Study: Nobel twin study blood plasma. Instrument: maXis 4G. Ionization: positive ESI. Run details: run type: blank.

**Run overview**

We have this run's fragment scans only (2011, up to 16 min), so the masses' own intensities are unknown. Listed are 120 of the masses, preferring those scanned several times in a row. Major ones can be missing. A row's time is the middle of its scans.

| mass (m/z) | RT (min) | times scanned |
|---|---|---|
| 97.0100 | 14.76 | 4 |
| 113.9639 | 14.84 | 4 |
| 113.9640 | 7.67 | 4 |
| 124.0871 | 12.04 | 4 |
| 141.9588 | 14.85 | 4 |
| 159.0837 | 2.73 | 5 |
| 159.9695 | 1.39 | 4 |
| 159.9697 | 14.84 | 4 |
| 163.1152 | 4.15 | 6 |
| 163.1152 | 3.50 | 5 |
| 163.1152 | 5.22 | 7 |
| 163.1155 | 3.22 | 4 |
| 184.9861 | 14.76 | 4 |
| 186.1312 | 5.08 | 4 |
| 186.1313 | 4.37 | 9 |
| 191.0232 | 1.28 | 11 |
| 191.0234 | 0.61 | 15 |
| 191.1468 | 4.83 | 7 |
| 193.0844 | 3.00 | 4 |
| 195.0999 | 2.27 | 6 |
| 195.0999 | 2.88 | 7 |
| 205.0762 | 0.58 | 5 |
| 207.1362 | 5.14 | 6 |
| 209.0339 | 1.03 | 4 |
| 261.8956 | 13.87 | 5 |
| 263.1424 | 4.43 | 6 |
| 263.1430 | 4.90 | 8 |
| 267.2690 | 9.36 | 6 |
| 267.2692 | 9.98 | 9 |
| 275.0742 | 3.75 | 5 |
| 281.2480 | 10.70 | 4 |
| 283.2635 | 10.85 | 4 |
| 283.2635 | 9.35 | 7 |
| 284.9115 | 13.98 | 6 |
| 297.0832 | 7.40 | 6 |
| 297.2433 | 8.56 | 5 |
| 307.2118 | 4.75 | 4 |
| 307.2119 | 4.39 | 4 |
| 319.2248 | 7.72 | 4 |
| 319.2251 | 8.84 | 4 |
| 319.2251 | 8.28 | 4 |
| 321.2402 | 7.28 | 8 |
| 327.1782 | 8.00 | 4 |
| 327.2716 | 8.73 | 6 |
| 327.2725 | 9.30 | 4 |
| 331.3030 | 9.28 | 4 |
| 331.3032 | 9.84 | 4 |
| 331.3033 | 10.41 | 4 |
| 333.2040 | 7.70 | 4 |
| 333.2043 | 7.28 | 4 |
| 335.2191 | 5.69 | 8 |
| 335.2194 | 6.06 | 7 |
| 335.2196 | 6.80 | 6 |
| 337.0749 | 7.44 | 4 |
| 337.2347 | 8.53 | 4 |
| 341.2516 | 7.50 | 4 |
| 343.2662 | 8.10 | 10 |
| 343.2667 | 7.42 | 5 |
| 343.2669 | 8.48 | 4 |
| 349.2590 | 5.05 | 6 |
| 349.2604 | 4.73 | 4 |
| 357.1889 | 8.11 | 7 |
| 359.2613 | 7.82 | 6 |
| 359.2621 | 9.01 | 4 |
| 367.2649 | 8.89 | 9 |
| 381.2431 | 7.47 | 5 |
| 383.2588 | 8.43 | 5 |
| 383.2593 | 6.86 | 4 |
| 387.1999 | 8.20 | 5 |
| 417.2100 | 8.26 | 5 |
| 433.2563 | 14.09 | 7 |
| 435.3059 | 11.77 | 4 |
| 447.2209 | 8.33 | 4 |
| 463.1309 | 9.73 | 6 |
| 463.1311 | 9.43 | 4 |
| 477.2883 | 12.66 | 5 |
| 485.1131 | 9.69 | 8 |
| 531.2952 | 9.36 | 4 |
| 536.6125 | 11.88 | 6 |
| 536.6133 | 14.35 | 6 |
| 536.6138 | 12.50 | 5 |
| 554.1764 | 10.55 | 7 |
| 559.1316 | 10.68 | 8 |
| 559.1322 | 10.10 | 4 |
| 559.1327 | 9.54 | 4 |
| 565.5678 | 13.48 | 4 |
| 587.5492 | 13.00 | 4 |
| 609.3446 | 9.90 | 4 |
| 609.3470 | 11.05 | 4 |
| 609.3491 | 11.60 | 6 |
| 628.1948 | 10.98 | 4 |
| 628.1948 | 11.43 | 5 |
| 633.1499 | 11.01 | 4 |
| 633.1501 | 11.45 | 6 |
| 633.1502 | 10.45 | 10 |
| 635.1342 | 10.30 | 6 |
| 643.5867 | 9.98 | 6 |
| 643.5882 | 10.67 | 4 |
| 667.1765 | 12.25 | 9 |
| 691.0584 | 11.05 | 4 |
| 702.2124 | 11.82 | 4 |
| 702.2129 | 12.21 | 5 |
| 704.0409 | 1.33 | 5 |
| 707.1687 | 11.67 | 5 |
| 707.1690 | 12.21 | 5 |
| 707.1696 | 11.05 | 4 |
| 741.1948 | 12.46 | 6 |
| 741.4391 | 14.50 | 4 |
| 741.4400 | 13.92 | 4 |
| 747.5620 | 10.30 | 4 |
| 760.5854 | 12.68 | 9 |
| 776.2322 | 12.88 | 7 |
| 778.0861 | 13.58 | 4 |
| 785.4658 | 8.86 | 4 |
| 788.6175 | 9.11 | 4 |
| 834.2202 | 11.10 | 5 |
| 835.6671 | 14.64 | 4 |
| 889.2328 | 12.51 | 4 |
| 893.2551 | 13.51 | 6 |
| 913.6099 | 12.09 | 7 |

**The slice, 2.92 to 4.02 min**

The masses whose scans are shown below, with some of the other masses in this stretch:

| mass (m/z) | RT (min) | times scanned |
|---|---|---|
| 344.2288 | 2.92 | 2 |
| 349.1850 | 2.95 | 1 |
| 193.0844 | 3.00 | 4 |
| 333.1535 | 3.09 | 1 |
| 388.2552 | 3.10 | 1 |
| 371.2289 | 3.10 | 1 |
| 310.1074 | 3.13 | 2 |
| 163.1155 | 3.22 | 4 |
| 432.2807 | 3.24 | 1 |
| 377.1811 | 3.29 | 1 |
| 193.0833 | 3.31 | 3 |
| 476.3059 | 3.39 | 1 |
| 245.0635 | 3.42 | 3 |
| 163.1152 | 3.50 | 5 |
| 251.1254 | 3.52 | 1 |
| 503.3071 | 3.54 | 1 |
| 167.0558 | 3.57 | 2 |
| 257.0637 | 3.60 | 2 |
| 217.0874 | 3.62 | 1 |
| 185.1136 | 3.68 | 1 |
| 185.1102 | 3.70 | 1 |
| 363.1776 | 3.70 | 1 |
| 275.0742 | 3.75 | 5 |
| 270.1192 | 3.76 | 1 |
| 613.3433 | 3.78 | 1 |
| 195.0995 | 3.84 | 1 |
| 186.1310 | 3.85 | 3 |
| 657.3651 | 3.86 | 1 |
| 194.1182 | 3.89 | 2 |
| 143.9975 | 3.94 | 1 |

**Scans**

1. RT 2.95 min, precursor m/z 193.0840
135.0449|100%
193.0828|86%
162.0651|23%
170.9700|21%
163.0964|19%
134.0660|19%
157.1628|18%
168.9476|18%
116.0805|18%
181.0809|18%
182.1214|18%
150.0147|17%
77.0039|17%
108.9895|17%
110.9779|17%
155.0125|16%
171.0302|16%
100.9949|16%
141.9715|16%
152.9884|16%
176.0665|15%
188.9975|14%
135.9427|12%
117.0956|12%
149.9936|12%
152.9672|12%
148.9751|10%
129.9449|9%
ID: Best ion formula, uncertain: C9H14NaO3+. Another ion of the same compound would help confirm this. Much of the strong signal is not assigned to this ion.

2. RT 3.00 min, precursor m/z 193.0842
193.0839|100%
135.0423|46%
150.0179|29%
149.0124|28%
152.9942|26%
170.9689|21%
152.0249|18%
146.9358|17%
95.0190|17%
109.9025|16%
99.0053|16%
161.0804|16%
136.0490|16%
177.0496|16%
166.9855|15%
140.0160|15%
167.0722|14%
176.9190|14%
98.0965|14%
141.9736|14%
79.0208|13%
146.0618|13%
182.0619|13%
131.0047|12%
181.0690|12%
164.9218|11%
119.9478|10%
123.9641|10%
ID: Best ion formula, uncertain: C9H14NaO3+. Another ion of the same compound would help confirm this. Much of the strong signal is not assigned to this ion.

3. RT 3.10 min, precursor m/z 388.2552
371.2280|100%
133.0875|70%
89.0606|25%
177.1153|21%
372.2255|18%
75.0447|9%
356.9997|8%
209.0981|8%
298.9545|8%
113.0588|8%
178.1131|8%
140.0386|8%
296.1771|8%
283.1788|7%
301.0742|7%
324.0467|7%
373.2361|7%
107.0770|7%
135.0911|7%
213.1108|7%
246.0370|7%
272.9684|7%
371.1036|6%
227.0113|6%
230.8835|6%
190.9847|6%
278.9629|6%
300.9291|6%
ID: Best ion formula, uncertain: C16H38NO9+. The call may need more than this one scan.
Peak assignments:
m/z 371.2280 C16H35O9+ (loss of NH3)
m/z 177.1153 C11H15NO+•
m/z 113.0588 C6H9O2+
m/z 89.0606 C4H9O2+
m/z 75.0447 C3H7O2+

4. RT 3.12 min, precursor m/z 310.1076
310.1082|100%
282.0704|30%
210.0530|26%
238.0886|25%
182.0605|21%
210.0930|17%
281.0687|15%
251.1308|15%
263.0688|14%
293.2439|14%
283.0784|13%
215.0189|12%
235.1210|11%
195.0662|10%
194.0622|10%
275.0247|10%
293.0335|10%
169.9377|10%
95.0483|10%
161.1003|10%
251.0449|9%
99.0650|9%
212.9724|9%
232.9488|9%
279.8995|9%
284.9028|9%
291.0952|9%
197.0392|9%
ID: Best ion formula, uncertain: C18H16NO4+.

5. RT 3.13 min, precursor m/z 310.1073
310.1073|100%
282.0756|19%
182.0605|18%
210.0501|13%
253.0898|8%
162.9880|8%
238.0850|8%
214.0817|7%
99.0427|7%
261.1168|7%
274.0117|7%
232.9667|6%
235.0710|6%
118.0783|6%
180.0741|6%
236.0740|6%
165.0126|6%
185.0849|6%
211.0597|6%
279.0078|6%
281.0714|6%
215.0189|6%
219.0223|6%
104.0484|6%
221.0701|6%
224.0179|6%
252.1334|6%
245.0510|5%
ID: Ion C18H16NO4+, likely [M+H]+ of C18H15NO4; structure open.

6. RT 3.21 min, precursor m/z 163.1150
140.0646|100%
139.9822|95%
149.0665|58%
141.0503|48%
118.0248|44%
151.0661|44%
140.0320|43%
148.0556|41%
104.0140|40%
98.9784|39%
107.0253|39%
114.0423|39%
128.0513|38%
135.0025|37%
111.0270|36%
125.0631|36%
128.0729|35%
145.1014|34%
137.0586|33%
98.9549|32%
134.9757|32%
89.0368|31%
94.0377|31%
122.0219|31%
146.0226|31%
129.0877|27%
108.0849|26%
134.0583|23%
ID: No confident match or formula.

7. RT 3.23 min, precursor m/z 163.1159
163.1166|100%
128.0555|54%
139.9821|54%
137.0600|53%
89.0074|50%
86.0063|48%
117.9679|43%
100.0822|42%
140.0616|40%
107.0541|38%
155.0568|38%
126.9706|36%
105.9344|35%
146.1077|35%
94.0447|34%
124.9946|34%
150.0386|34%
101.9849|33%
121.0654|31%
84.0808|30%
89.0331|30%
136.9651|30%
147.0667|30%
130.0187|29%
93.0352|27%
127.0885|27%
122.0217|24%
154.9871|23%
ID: Mass differences fit C4H8 to 107.0541.

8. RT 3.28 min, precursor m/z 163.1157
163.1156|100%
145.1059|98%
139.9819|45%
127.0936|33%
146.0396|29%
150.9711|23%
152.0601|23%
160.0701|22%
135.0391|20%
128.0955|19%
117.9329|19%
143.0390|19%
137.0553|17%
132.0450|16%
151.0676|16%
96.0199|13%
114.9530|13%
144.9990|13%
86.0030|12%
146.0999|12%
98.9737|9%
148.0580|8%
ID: Mass differences fit H2O to 145.1059, 2 H2O to 127.0936.

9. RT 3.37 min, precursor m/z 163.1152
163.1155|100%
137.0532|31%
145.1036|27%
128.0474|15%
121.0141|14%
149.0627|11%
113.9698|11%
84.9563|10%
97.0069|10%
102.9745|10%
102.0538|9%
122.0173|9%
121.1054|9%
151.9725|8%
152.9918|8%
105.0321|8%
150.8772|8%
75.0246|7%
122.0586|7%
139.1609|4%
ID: Mass differences fit H2O to 145.1036, C2H2O to 121.1054.

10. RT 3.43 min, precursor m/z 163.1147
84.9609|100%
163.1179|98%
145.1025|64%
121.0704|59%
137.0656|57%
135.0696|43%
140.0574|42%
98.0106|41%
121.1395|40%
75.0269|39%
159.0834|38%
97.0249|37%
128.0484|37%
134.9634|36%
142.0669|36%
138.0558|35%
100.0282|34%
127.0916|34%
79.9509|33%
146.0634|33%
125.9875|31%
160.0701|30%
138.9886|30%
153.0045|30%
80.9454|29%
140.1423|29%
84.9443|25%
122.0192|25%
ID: No annotation.

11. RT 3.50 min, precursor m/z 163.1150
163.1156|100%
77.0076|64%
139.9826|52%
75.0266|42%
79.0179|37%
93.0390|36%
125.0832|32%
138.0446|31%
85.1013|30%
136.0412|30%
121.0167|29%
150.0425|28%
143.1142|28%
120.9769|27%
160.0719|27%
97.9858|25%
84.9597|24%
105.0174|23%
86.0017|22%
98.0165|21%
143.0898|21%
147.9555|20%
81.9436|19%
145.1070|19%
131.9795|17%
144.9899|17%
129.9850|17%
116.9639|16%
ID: Best ion formula, uncertain: C8H19OS+. The call may need more than this one scan. Much of the strong signal is not assigned to this ion.

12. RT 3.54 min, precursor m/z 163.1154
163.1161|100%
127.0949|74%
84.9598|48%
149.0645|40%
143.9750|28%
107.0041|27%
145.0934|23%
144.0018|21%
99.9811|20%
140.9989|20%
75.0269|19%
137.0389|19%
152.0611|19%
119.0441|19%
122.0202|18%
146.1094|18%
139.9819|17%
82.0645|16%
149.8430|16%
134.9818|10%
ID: Mass differences fit 2 H2O to 127.0949.

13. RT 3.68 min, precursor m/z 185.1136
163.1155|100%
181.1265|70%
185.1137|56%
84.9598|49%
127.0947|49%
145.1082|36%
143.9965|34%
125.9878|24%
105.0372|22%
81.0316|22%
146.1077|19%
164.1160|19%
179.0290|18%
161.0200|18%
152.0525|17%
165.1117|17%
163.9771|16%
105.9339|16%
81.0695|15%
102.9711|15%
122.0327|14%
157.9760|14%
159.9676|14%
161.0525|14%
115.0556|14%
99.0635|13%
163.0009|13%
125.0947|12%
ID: Unassigned.

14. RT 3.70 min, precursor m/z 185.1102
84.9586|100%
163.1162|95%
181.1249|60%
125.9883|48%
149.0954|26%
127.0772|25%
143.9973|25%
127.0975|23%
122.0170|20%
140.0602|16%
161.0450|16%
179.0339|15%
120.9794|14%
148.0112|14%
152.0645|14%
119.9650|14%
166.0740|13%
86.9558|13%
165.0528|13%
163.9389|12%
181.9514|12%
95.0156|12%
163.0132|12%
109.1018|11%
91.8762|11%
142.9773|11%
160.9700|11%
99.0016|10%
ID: By mass alone: 109.1018 C8H13+.

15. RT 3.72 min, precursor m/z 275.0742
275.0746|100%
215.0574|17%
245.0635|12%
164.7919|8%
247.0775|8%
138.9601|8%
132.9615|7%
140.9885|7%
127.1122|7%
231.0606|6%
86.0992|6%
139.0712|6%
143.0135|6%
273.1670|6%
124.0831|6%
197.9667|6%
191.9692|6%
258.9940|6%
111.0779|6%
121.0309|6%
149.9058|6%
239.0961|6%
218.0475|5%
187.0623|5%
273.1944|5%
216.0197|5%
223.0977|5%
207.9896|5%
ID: Mass differences fit CH2O to 245.0635.

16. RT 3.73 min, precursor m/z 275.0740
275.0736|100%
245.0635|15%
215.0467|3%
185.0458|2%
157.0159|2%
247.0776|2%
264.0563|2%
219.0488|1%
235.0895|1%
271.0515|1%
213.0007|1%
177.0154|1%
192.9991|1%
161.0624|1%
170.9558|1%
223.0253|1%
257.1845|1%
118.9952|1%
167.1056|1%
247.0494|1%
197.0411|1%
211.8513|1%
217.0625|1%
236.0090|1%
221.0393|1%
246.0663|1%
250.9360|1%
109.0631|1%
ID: Best ion formula, uncertain: C9H16NaO8+.
Peak assignments:
m/z 275.0736 C9H16NaO8+ (precursor)
m/z 247.0776 C8H16NaO7+ (loss of CO)
m/z 245.0635 C8H14NaO7+ (loss of CH2O)
m/z 219.0488 C8H11O7+
m/z 197.0411 C7H10NaO5+ (loss of C2H6O3)
m/z 109.0631 C5H10NaO+

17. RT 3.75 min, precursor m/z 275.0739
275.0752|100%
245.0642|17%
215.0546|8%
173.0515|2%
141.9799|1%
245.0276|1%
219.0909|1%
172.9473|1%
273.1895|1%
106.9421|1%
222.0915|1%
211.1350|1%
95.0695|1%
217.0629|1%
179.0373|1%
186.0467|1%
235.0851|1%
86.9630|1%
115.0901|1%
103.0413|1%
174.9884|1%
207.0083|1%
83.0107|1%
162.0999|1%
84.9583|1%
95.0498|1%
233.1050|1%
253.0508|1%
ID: Mass differences fit CH2O to 245.0642. By mass alone: 95.0498 C6H7O+.

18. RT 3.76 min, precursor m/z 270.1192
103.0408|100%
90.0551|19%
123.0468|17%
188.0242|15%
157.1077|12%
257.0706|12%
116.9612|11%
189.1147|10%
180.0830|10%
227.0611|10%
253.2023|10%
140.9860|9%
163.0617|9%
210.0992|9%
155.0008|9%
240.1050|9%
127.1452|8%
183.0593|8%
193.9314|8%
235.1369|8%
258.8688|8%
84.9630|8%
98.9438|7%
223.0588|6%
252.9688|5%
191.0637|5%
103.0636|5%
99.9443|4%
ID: Mass differences fit C6H12O6 to 90.0551. By mass alone: 157.1077 C6H13N4O+, 90.0551 C3H8NO2+.

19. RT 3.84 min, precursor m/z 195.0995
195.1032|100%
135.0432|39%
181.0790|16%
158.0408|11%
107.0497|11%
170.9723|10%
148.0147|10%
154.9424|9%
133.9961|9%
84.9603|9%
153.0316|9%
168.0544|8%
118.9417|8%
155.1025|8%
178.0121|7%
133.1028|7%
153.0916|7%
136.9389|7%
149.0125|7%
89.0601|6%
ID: By mass alone: 153.0916 C9H13O2+, 89.0601 C4H9O2+.

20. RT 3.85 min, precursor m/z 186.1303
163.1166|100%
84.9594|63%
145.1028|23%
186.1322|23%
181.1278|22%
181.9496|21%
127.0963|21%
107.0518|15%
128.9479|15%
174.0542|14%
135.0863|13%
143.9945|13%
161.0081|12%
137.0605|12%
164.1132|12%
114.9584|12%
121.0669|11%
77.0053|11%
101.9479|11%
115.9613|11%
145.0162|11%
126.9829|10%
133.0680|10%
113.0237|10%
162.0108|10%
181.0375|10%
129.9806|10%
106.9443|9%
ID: No confident match or formula.

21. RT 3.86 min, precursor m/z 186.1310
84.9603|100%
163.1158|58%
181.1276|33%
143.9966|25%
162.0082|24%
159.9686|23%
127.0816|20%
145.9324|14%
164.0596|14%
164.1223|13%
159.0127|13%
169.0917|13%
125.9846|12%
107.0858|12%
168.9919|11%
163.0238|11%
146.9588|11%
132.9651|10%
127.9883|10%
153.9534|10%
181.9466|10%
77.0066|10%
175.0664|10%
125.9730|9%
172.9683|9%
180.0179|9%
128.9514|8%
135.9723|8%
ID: Not annotated.

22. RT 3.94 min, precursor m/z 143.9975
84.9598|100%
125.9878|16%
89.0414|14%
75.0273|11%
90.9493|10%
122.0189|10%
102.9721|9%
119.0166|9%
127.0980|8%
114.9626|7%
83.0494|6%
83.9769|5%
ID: Probably not a sample metabolite as such: calcium adduct ion, CaC3H6NO3+.

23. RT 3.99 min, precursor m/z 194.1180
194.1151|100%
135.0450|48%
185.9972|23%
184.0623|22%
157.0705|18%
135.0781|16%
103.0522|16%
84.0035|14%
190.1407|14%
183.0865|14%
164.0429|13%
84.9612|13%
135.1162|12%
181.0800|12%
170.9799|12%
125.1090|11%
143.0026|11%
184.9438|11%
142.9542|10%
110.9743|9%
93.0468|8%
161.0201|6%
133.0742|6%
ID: Mass differences fit C3H9N to 135.0450. By mass alone: 135.1162 C10H15+.

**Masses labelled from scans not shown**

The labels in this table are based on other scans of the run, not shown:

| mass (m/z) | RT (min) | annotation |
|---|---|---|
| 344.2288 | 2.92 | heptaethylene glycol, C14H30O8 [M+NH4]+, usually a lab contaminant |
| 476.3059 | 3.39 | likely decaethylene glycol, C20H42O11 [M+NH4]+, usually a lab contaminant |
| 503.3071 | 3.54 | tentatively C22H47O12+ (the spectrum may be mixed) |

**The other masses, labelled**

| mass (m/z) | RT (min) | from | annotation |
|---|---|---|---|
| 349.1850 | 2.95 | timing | probably [M+Na]+ of the molecule that gives 344.2288 (heptaethylene glycol), usually a lab contaminant |
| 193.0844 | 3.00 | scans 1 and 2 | tentatively C9H14NaO3+ (the spectrum may be mixed) |
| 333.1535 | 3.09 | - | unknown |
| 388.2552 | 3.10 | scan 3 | tentatively C16H38NO9+, in a PEG-type series, so probably a contaminant |
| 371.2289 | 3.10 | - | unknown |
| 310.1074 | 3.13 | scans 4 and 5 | probably C18H15NO4 [M+H]+ |
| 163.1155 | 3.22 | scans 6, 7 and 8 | unknown |
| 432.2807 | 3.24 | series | likely a PEG-type polymer or detergent, in a series with steps of C2H4O |
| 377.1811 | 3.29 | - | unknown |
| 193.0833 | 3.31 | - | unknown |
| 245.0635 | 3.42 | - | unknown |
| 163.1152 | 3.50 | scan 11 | tentatively C8H19OS+ (the spectrum may be mixed) |
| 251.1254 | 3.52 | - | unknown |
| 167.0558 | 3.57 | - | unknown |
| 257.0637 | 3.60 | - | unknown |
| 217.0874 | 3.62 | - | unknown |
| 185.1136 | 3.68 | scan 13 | unknown |
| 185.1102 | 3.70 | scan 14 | unknown |
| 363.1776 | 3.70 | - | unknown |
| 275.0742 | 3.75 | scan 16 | tentatively C9H16NaO8+ |
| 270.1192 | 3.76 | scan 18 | unknown |
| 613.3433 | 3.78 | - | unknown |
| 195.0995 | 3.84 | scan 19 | unknown |
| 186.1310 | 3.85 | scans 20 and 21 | unknown |
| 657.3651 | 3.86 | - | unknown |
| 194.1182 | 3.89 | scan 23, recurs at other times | unknown (perhaps background, or a peak's tail) |
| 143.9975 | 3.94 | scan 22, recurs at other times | probably a calcium adduct ion (perhaps background, or a peak's tail) |

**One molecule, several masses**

- At 2.92 min, 2 masses probably come from one molecule, heptaethylene glycol (C14H30O8), usually a lab contaminant: 344.2288 [M+NH4]+ and 349.1850 [M+Na]+.